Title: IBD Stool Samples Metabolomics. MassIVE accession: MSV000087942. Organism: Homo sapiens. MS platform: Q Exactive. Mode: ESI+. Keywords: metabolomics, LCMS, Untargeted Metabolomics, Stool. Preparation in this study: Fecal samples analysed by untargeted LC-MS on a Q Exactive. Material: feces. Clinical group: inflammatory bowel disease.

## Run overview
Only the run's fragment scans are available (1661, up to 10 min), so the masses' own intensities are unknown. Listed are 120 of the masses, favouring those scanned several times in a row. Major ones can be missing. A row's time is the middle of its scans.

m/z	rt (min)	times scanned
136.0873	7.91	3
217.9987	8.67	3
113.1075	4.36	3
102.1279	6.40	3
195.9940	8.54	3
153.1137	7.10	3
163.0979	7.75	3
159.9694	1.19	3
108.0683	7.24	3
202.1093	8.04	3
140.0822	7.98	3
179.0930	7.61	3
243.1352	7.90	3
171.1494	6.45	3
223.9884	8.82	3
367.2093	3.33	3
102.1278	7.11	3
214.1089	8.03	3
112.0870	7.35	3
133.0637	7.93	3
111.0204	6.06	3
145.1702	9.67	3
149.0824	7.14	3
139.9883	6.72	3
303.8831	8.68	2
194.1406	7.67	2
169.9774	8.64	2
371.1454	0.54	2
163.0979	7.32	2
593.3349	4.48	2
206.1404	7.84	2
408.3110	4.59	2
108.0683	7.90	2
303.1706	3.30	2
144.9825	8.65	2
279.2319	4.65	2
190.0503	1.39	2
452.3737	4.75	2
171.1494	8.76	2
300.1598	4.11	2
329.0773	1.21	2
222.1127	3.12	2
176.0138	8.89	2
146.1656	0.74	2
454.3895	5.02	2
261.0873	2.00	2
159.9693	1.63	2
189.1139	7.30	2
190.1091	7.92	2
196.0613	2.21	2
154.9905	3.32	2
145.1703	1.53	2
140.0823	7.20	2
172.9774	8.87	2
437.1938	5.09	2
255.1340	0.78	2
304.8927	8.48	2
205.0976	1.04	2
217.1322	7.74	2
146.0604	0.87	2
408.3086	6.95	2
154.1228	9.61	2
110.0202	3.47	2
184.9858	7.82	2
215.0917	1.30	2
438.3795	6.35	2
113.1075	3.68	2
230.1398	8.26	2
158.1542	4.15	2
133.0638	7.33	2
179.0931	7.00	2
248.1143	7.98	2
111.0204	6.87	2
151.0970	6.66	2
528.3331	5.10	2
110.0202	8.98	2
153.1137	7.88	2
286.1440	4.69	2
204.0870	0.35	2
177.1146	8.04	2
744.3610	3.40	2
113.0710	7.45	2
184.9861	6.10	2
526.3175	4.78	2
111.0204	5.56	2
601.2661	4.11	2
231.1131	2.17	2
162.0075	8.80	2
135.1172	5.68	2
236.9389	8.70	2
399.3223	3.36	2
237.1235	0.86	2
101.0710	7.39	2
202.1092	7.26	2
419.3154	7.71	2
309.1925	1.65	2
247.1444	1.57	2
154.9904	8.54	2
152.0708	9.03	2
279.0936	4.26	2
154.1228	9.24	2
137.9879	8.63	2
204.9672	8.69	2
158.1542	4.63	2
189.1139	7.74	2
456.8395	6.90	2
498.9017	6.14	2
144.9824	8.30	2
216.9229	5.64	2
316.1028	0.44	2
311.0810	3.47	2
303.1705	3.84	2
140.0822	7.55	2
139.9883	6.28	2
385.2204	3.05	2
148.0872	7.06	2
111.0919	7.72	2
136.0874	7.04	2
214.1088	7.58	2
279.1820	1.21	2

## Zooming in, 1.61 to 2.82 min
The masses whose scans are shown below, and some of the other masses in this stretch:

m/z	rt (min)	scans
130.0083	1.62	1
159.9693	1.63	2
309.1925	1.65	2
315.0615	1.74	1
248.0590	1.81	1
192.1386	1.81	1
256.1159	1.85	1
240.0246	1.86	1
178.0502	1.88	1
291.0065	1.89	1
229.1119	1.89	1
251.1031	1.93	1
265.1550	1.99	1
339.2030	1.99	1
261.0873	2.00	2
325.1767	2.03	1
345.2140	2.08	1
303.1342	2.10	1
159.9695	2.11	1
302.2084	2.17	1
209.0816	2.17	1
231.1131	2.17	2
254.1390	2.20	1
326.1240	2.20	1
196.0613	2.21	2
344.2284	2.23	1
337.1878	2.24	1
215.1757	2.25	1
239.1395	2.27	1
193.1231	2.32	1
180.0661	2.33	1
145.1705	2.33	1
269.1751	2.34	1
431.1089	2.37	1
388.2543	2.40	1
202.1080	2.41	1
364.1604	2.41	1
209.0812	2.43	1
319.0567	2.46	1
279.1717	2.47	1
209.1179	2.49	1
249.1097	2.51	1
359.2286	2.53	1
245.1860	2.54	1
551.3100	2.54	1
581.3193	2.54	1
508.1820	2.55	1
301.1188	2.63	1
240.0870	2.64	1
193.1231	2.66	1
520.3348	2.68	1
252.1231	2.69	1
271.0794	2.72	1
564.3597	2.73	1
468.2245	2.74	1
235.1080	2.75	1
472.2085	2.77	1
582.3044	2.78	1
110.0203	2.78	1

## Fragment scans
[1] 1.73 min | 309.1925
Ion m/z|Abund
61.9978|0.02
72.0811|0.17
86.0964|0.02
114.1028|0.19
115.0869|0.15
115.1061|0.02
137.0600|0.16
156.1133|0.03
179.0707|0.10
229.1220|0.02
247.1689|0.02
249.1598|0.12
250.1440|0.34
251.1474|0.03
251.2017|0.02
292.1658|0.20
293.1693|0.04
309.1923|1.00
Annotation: C15H25N4O3+; most likely C15H24N4O3 as [M+H]+. No structure assigned.
Chance of each structure for C15H24N4O3 [M+H]+:
  COc1cc(CCC(=O)NCCCCNC(=N)N)ccc1O (in silico): 13%
  COc1ccc(CCC(=O)NCCCCNC(=N)N)cc1O (in silico): 7%
  none of these: 80%
Assigned peaks:
  309.1923 = precursor
  292.1658 = C15H22N3O3+ loss of NH3
  250.1440 = C14H20NO3+ loss of CH5N3
  249.1598 = C14H21N2O2+ loss of CH4N2O
  179.0707 = C10H11O3+
  156.1133 = C7H14N3O+
  137.0600 = C8H9O2+
  115.0869 = C5H11N2O+
  114.1028 = C5H12N3+
  86.0964 = C5H12N+
  72.0811 = C4H10N+

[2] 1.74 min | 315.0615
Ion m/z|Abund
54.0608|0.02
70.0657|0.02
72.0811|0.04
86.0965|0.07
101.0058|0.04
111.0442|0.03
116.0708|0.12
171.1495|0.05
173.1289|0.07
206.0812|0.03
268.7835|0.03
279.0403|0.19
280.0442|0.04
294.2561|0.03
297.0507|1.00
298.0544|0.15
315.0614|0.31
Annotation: C15H11N2O6+; most likely C15H10N2O6 as [M+H]+. No structure assigned.
Assigned peaks:
  315.0614 = precursor
  297.0507 = C15H9N2O5+ loss of H2O

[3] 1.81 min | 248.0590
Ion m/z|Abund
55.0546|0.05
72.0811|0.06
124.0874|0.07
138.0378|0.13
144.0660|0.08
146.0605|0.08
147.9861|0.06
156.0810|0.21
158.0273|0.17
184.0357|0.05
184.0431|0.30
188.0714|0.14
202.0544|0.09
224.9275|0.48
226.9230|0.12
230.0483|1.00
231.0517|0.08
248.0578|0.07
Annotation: Best ion formula, uncertain: C9H14NO5S+.
Assigned peaks:
  248.0578 = precursor
  230.0483 = C9H12NO4S+ loss of H2O
  202.0544 = C8H12NO3S+ loss of CH2O2
  184.0431 = C8H10NO2S+ loss of CH2O2 + H2O
  158.0273 = C6H8NO2S+ loss of C3H6O3
  146.0605 = C9H8NO+
  144.0660 = C6H10NO3+
  138.0378 = C7H8NS+
  72.0811 = C4H10N+
  55.0546 = C4H7+

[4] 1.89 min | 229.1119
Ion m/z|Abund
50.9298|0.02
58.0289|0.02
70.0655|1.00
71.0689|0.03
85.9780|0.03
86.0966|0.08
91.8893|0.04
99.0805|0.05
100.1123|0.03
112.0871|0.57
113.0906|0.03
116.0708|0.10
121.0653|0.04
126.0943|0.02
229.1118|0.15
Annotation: Ranked ion formulas (unconfirmed): C9H17N4OS+ 0.70. The first would be C9H16N4OS as [M+H]+. Under C9H17N4OS+: fragment formulas: 112.0871 C5H10N3+, 99.0805 C6H11O+, 86.0966 C5H12N+, 70.0655 C4H8N+. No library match.

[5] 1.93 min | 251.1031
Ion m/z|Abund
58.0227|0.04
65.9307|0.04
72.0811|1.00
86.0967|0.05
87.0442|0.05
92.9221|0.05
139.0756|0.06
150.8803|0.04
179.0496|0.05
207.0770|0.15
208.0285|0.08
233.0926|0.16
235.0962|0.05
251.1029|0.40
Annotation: Best ion formula, uncertain: C12H15N2O4+.
Assigned peaks:
  251.1029 = precursor
  233.0926 = C12H13N2O3+ loss of H2O
  207.0770 = C10H11N2O3+ loss of C2H4O
  139.0756 = C8H11O2+
  87.0442 = C4H7O2+
  72.0811 = C4H10N+

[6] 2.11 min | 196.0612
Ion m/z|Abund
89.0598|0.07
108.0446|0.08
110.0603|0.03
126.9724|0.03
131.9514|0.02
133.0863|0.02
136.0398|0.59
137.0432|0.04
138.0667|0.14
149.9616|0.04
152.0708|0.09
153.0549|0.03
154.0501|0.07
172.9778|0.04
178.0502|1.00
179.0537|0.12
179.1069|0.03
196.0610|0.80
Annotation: Level 3: C9H9NO4 | [M+H]+ | N-Acetyl Mesalazine or isomer | CC(=O)Nc1ccc(O)c(C(=O)O)c1. (Benzenoids > Benzene and substituted derivatives).
Assigned peaks:
  196.0610 = precursor
  178.0502 = C9H8NO3+ loss of H2O
  154.0501 = C7H8NO3+ loss of C2H2O
  152.0708 = C8H10NO2+ loss of CO2
  136.0398 = C7H6NO2+ loss of C2H4O2
  108.0446 = C6H6NO+ loss of C3H4O3

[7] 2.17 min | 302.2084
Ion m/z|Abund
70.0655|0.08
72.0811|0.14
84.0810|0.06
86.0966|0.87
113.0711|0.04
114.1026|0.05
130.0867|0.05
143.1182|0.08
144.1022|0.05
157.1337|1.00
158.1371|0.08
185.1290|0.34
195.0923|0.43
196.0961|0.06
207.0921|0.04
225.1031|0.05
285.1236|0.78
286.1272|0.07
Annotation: C14H28N3O4+; most likely C14H27N3O4 as [M+H]+. No structure assigned.
Assigned peaks:
  185.1290 = C9H17N2O2+
  157.1337 = C8H17N2O+
  144.1022 = C7H14NO2+
  143.1182 = C7H15N2O+
  130.0867 = C6H12NO2+
  114.1026 = C5H12N3+
  113.0711 = C5H9N2O+
  86.0966 = C5H12N+
  84.0810 = C5H10N+
  72.0811 = C4H10N+
  70.0655 = C4H8N+

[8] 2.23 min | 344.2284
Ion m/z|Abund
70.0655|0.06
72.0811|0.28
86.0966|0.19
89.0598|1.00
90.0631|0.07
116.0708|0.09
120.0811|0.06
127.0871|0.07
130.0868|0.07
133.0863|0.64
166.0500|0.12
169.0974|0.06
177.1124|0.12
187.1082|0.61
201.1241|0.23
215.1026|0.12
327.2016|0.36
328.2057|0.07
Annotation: Ion formula C14H34NO8+; adduct and structure open. Likely class: Organooxygen compounds.
Assigned peaks:
  327.2016 = C14H31O8+ loss of NH3
  177.1124 = C8H17O4+
  133.0863 = C6H13O3+
  89.0598 = C4H9O2+

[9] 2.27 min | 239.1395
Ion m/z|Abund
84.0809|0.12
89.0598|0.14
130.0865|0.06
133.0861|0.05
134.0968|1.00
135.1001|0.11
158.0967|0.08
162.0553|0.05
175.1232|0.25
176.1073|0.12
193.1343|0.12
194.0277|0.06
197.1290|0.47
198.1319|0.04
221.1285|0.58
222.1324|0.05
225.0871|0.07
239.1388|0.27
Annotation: C12H19N2O3+; most likely C12H18N2O3 as [M+H]+. No structure assigned. Likely class: Carboxylic acids and derivatives.
Chance of each structure for C12H18N2O3 [M+H]+:
  CC(=O)NC(CCCCn1cccc1)C(=O)O (in silico): 13%
  CC(=O)c1cccn1CCCCC(N)C(=O)O (in silico): 6%
  none of these: 81%
Assigned peaks:
  239.1388 = precursor
  221.1285 = C12H17N2O2+ loss of H2O
  197.1290 = C10H17N2O2+ loss of C2H2O
  193.1343 = C11H17N2O+ loss of CH2O2
  176.1073 = C11H14NO+ loss of CH5NO2
  175.1232 = C11H15N2+ loss of CH2O2 + H2O
  162.0553 = C9H8NO2+
  158.0967 = C11H12N+
  134.0968 = C9H12N+
  130.0865 = C6H12NO2+
  84.0809 = C5H10N+

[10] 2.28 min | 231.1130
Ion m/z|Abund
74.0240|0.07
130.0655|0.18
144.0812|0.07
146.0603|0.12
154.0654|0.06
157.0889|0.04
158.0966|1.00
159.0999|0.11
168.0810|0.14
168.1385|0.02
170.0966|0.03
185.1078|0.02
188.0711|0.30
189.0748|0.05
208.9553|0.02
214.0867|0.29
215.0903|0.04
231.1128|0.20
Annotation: Tetrahydroharman-3-carboxylic acid, C13H14N2O2, [M+H]+, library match (level 2). SMILES C1(C(=O)O)Cc2c([nH]c3ccccc23)C(C)N1. Class: Alkaloids and derivatives > Harmala alkaloids.
Assigned peaks:
  231.1128 = precursor
  214.0867 = C13H12NO2+ loss of NH3
  188.0711 = C11H10NO2+ loss of C2H5N
  185.1078 = C12H13N2+ loss of CH2O2
  170.0966 = C12H12N+ loss of CH3NO2
  168.0810 = C12H10N+ loss of CH5NO2
  158.0966 = C11H12N+ loss of C2H3NO2
  154.0654 = C11H8N+ loss of C2H7NO2
  146.0603 = C9H8NO+ loss of C4H7NO
  144.0812 = C10H10N+ loss of C3H5NO2
  130.0655 = C9H8N+ indolylmethyl (quinolinium)
  74.0240 = C2H4NO2+

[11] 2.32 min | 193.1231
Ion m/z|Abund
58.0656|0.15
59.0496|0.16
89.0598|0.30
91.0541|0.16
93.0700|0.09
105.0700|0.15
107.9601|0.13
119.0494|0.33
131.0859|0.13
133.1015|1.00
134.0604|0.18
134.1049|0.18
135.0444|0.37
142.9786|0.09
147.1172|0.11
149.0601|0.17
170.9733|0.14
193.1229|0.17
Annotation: Ion formula C12H17O2+; adduct and structure open.
Chance of each structure for C12H16O2 [M+H]+:
  Dimethylbenzylcarbinyl acetate, CC(=O)OC(C)(C)Cc1ccccc1: 25%
  none of these: 75%
Assigned peaks:
  193.1229 = precursor
  149.0601 = C9H9O2+ loss of C3H8
  147.1172 = C11H15+ loss of CH2O2
  135.0444 = C8H7O2+ loss of C4H10
  133.1015 = C10H13+ loss of C2H4O2
  131.0859 = C10H11+ loss of C2H6O2
  119.0494 = C8H7O+ loss of C4H10O
  105.0700 = C8H9+ loss of C4H8O2
  93.0700 = C7H9+
  91.0541 = C7H7+
  59.0496 = C3H7O+

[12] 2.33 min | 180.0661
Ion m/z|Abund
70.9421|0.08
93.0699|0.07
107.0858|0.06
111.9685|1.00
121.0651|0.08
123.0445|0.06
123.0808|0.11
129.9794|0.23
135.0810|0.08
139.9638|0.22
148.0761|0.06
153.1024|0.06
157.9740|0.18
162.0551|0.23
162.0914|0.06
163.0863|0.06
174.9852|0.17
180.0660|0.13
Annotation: Ion formula C9H10NO3+; adduct and structure open. This scan alone may not settle the call. Some main peaks are unassigned, so the spectrum may be mixed.

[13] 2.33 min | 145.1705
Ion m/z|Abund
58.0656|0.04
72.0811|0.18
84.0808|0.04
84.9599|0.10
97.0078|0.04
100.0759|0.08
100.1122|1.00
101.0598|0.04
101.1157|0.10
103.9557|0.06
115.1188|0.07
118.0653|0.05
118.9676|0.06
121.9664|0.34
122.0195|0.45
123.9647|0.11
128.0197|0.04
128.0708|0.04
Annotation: C8H21N2+; most likely C8H20N2 as [M+H]+. No structure assigned. Likely class: Organonitrogen compounds.
Assigned peaks:
  100.1122 = C6H14N+ loss of C2H7N
  72.0811 = C4H10N+ loss of C4H11N
  58.0656 = C3H8N+ loss of C5H13N

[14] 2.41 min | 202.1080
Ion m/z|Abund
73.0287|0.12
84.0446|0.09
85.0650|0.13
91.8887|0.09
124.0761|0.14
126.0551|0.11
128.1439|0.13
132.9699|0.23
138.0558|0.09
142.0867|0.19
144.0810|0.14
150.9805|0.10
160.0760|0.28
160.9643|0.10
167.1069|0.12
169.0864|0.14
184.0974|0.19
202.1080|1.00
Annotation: Best ion formula, uncertain: C9H16NO4+. This ion alone may not settle the call.

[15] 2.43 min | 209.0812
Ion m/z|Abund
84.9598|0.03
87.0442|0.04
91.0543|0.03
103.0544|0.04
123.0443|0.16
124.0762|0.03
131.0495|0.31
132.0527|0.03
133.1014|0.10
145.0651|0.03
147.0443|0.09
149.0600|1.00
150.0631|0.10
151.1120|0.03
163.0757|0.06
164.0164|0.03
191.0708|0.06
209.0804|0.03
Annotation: Ion formula C11H13O4+; adduct and structure open.
Assigned peaks:
  209.0804 = precursor
  191.0708 = C11H11O3+ loss of H2O
  163.0757 = C10H11O2+ loss of CH2O2
  149.0600 = C9H9O2+ loss of C2H4O2
  147.0443 = C9H7O2+ loss of C2H6O2
  131.0495 = C9H7O+ loss of C2H6O3
  123.0443 = C7H7O2+ loss of C4H6O2
  103.0544 = C8H7+

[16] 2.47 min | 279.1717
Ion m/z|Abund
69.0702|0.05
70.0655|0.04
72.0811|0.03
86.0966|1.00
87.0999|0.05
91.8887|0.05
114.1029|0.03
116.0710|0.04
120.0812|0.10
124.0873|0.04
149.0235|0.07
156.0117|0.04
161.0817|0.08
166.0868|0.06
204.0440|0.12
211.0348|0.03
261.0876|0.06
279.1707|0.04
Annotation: C15H23N2O3+; most likely C15H22N2O3 as [M+H]+. No structure assigned. Likely class: Carboxylic acids and derivatives.
Chance of each structure for C15H22N2O3 [M+H]+:
  H-Ile-Phe, CCC(C)C(N)C(=O)NC(Cc1ccccc1)C(=O)O: 16%
  H-Leu-Phe-OH, CC(C)CC(N)C(=O)NC(Cc1ccccc1)C(=O)O: 12%
  none of these: 72%
Assigned peaks:
  279.1707 = precursor
  166.0868 = C9H12NO2+
  149.0235 = C8H5O3+
  120.0812 = C8H10N+
  116.0710 = C5H10NO2+
  86.0966 = C5H12N+
  69.0702 = C5H9+

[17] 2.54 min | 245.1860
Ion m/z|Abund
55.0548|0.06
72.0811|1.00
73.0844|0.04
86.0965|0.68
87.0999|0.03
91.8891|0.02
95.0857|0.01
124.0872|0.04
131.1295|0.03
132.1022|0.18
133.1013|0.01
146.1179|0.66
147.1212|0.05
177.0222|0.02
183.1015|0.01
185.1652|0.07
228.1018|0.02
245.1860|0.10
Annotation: C12H25N2O3+; most likely C12H24N2O3 as [M+H]+. No structure assigned. Likely class: Carboxylic acids and derivatives.
Assigned peaks:
  245.1860 = precursor
  185.1652 = C10H21N2O+ loss of C2H4O2
  146.1179 = C7H16NO2+ loss of C5H9NO
  132.1022 = C6H14NO2+
  86.0965 = C5H12N+
  72.0811 = C4H10N+
  55.0548 = C4H7+

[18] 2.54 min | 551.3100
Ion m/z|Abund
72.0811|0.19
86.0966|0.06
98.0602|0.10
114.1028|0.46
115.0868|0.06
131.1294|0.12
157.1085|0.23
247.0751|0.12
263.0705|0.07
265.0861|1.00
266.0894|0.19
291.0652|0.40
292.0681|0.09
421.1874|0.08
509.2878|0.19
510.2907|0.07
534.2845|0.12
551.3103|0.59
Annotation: [M+H]+ of C28H38N8O4; best candidate, uncertain: Hordatine A, NC(N)=NCCCCNC(=O)C=Cc1ccc2c(c1)C(C(=O)NCCCCN=C(N)N)C(c1ccc(O)cc1)O2. Likely class: 2-arylbenzofuran flavonoids.
Chance of each structure for C28H38N8O4 [M+H]+:
  Hordatine A, NC(N)=NCCCCNC(=O)C=Cc1ccc2c(c1)C(C(=O)NCCCCN=C(N)N)C(c1ccc(O)cc1)O2: 64%
  NNC=NCCCCNC(=O)C=Cc1ccc2c(c1)C(C(=O)NCCCCN=CNN)C(c1ccc(O)cc1)O2: 4%
  none of these: 32%
Assigned peaks:
  551.3103 = precursor
  534.2845 = C28H36N7O4+ loss of NH3
  509.2878 = C27H37N6O4+ loss of CH2N2
  421.1874 = C23H25N4O4+
  291.0652 = C18H11O4+
  265.0861 = C17H13O3+
  263.0705 = C17H11O3+
  247.0751 = C17H11O2+
  157.1085 = C6H13N4O+
  131.1294 = C5H15N4+
  115.0868 = C5H11N2O+
  114.1028 = C5H12N3+
  98.0602 = C5H8NO+
  86.0966 = C5H12N+
  72.0811 = C4H10N+

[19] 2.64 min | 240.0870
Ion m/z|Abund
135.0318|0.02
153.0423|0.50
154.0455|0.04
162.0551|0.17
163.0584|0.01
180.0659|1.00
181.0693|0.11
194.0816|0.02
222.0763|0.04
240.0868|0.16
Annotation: C11H14NO5+; most likely C11H13NO5 as [M+H]+. No structure assigned. Likely class: Carboxylic acids and derivatives.
Chance of each structure for C11H13NO5 [M+H]+:
  COC(=O)C(C)Nc1cc(C(=O)O)ccc1O (in silico): 20%
  none of these: 80%
Assigned peaks:
  240.0868 = precursor
  180.0659 = C9H10NO3+ loss of C2H4O2
  162.0551 = C9H8NO2+ loss of C2H6O3
  153.0423 = C7H7NO3+•

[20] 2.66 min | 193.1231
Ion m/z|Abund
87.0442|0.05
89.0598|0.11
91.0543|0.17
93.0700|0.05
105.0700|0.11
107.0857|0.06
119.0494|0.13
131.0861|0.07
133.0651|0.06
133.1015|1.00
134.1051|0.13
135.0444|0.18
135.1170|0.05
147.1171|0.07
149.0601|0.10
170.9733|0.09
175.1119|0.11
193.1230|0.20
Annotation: Ion formula C12H17O2+; adduct and structure open.
Chance of each structure for C12H16O2 [M+H]+:
  CC(=O)OC1CC2CC1C1CC=CC21: 21%
  C=C(C)C1C=CC2(C)OC(=O)CC2C1: 6%
  none of these: 73%
Assigned peaks:
  193.1230 = precursor
  175.1119 = C12H15O+ loss of H2O
  149.0601 = C9H9O2+ loss of C3H8
  147.1171 = C11H15+ loss of CH2O2
  135.1170 = C10H15+ loss of C2H2O2
  135.0444 = C8H7O2+ loss of C4H10
  133.1015 = C10H13+ loss of C2H4O2
  133.0651 = C9H9O+ loss of C3H8O
  131.0861 = C10H11+ loss of C2H6O2
  119.0494 = C8H7O+ loss of C4H10O
  107.0857 = C8H11+ loss of C4H6O2
  105.0700 = C8H9+ loss of C4H8O2
  93.0700 = C7H9+
  91.0543 = C7H7+
  87.0442 = C4H7O2+

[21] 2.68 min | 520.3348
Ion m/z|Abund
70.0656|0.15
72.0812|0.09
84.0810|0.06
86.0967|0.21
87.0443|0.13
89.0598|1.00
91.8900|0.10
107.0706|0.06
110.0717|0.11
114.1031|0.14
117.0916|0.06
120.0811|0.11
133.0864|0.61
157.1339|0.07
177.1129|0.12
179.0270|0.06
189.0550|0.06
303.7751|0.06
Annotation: Ion formula C22H50NO12+; adduct and structure open. Likely class: Organooxygen compounds.
Assigned peaks:
  189.0550 = C11H9O3+
  177.1129 = C8H17O4+
  133.0864 = C6H13O3+
  117.0916 = C6H13O2+
  107.0706 = C4H11O3+
  89.0598 = C4H9O2+
  87.0443 = C4H7O2+

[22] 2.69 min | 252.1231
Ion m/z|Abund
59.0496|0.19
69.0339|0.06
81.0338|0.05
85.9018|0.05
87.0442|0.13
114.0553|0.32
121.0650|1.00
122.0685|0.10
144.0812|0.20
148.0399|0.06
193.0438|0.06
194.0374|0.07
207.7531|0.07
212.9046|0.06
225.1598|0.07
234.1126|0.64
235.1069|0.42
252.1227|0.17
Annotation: C13H18NO4+; most likely C13H17NO4 as [M+H]+. No structure assigned.
Assigned peaks:
  252.1227 = precursor
  234.1126 = C13H16NO3+ loss of H2O
  148.0399 = C8H6NO2+
  144.0812 = C10H10N+
  121.0650 = C8H9O+
  114.0553 = C5H8NO2+
  87.0442 = C4H7O2+
  81.0338 = C5H5O+
  69.0339 = C4H5O+
  59.0496 = C3H7O+

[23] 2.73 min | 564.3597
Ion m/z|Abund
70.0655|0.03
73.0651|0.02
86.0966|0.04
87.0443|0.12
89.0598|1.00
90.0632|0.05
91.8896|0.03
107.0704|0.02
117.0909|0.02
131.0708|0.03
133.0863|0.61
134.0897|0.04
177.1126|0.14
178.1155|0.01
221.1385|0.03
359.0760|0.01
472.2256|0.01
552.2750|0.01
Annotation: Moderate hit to dodecaethylene glycol, OCCOCCOCCOCCOCCOCCOCCOCCOCCOCCOCCOCCO; C24H50O13 as [M+NH4]+. The formula is firmer than the structure. Belongs to Organooxygen compounds.
Assigned peaks:
  221.1385 = C10H21O5+
  177.1126 = C8H17O4+
  133.0863 = C6H13O3+
  131.0708 = C6H11O3+
  117.0909 = C6H13O2+
  89.0598 = C4H9O2+
  87.0443 = C4H7O2+
  73.0651 = C4H9O+

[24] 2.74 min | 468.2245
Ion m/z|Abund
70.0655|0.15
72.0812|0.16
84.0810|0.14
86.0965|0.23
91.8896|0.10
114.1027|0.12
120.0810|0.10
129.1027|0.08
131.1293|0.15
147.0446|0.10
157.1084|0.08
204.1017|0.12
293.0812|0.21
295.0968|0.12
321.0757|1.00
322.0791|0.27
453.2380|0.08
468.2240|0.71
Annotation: Best ion formula, uncertain: C24H30N5O5+.
Assigned peaks:
  468.2240 = precursor
  321.0757 = C19H13O5+
  295.0968 = C18H15O4+
  293.0812 = C18H13O4+
  204.1017 = C12H14NO2+
  157.1084 = C6H13N4O+
  147.0446 = C9H7O2+
  131.1293 = C5H15N4+
  129.1027 = C6H13N2O+
  120.0810 = C8H10N+
  114.1027 = C5H12N3+
  86.0965 = C5H12N+
  84.0810 = C5H10N+
  72.0812 = C4H10N+
  70.0655 = C4H8N+

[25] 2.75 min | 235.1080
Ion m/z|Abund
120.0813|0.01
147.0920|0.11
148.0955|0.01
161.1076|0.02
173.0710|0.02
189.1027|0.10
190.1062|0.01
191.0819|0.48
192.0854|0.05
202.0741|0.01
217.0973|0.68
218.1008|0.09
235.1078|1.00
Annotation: Ion formula C12H15N2O3+; adduct and structure open.
Assigned peaks:
  235.1078 = precursor
  217.0973 = C12H13N2O2+ loss of H2O
  191.0819 = C10H11N2O2+ loss of C2H4O
  189.1027 = C11H13N2O+ loss of CH2O2
  147.0920 = C9H11N2+ loss of C3H4O3

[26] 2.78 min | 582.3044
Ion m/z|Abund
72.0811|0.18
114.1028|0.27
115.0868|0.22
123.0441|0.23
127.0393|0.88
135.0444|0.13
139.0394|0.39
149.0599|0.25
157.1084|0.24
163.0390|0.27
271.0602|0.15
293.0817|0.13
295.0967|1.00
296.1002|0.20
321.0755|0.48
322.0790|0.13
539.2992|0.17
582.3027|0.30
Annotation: C29H40N7O6+; most likely C29H39N7O6 as [M+H]+. No structure assigned. This scan alone may not settle the call.
Chance of each structure for C29H39N7O6 [M+H]+:
  COc1cc(C2Oc3ccc(C=CC(=O)NCCCCNC(N)=O)cc3C2C(=O)NCCCCNC(=N)N)ccc1O (in silico): 12%
  none of these: 88%
Assigned peaks:
  582.3027 = precursor
  539.2992 = C28H39N6O5+ loss of HNCO
  321.0755 = C19H13O5+
  295.0967 = C18H15O4+
  271.0602 = C15H11O5+
  163.0390 = C9H7O3+
  157.1084 = C6H13N4O+
  149.0599 = C9H9O2+
  139.0394 = C7H7O3+
  135.0444 = C8H7O2+
  127.0393 = C6H7O3+
  123.0441 = C7H7O2+
  115.0868 = C5H11N2O+
  114.1028 = C5H12N3+
  72.0811 = C4H10N+

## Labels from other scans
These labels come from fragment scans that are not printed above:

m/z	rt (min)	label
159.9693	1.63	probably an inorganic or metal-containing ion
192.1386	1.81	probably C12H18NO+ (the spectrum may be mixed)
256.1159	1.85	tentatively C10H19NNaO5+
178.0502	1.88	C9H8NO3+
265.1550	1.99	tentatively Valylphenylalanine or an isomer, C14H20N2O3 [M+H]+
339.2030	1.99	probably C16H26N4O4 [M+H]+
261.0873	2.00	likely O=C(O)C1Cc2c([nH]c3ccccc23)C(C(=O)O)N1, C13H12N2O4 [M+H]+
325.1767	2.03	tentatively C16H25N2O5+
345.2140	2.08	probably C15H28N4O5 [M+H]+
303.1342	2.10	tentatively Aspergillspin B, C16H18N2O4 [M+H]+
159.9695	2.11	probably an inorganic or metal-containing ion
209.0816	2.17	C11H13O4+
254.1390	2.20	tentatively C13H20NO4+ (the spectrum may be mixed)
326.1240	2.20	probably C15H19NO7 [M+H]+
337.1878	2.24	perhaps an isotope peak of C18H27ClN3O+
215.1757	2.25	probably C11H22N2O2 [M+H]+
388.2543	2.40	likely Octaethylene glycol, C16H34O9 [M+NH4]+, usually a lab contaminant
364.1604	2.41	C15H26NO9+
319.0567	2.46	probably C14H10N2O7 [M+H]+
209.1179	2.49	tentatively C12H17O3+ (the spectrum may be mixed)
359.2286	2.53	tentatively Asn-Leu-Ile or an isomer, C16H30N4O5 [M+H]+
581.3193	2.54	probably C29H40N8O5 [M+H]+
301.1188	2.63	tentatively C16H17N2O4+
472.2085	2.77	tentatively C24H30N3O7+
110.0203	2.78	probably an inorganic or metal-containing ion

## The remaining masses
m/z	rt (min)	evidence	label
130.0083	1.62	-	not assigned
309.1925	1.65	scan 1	probably C15H24N4O3 [M+H]+
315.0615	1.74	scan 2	probably C15H10N2O6 [M+H]+
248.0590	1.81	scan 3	tentatively C9H14NO5S+
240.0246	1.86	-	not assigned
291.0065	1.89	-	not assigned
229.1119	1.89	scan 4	not assigned
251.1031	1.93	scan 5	tentatively C12H15N2O4+
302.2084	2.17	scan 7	probably C14H27N3O4 [M+H]+
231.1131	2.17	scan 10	putatively Tetrahydroharman-3-carboxylic acid, C13H14N2O2 [M+H]+
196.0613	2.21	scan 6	tentatively N-Acetyl Mesalazine or an isomer, C9H9NO4 [M+H]+
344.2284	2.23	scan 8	C14H34NO8+
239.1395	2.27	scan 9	probably C12H18N2O3 [M+H]+
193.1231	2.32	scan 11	C12H17O2+
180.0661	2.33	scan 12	probably C9H10NO3+ (the spectrum may be mixed)
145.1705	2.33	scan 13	probably C8H20N2 [M+H]+
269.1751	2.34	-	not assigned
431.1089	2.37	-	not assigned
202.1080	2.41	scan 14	tentatively C9H16NO4+
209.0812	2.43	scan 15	C11H13O4+
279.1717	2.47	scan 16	probably C15H22N2O3 [M+H]+
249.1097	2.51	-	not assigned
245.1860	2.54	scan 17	probably C12H24N2O3 [M+H]+
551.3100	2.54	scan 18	tentatively Hordatine A, C28H38N8O4 [M+H]+
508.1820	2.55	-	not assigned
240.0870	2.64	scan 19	probably C11H13NO5 [M+H]+
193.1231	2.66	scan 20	C12H17O2+
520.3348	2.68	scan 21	C22H50NO12+
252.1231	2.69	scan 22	probably C13H17NO4 [M+H]+
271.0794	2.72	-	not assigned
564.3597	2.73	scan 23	tentatively dodecaethylene glycol or an isomer, C24H50O13 [M+NH4]+, usually a lab contaminant
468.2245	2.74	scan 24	tentatively C24H30N5O5+
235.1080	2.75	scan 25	C12H15N2O3+
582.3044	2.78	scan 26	probably C29H39N7O6 [M+H]+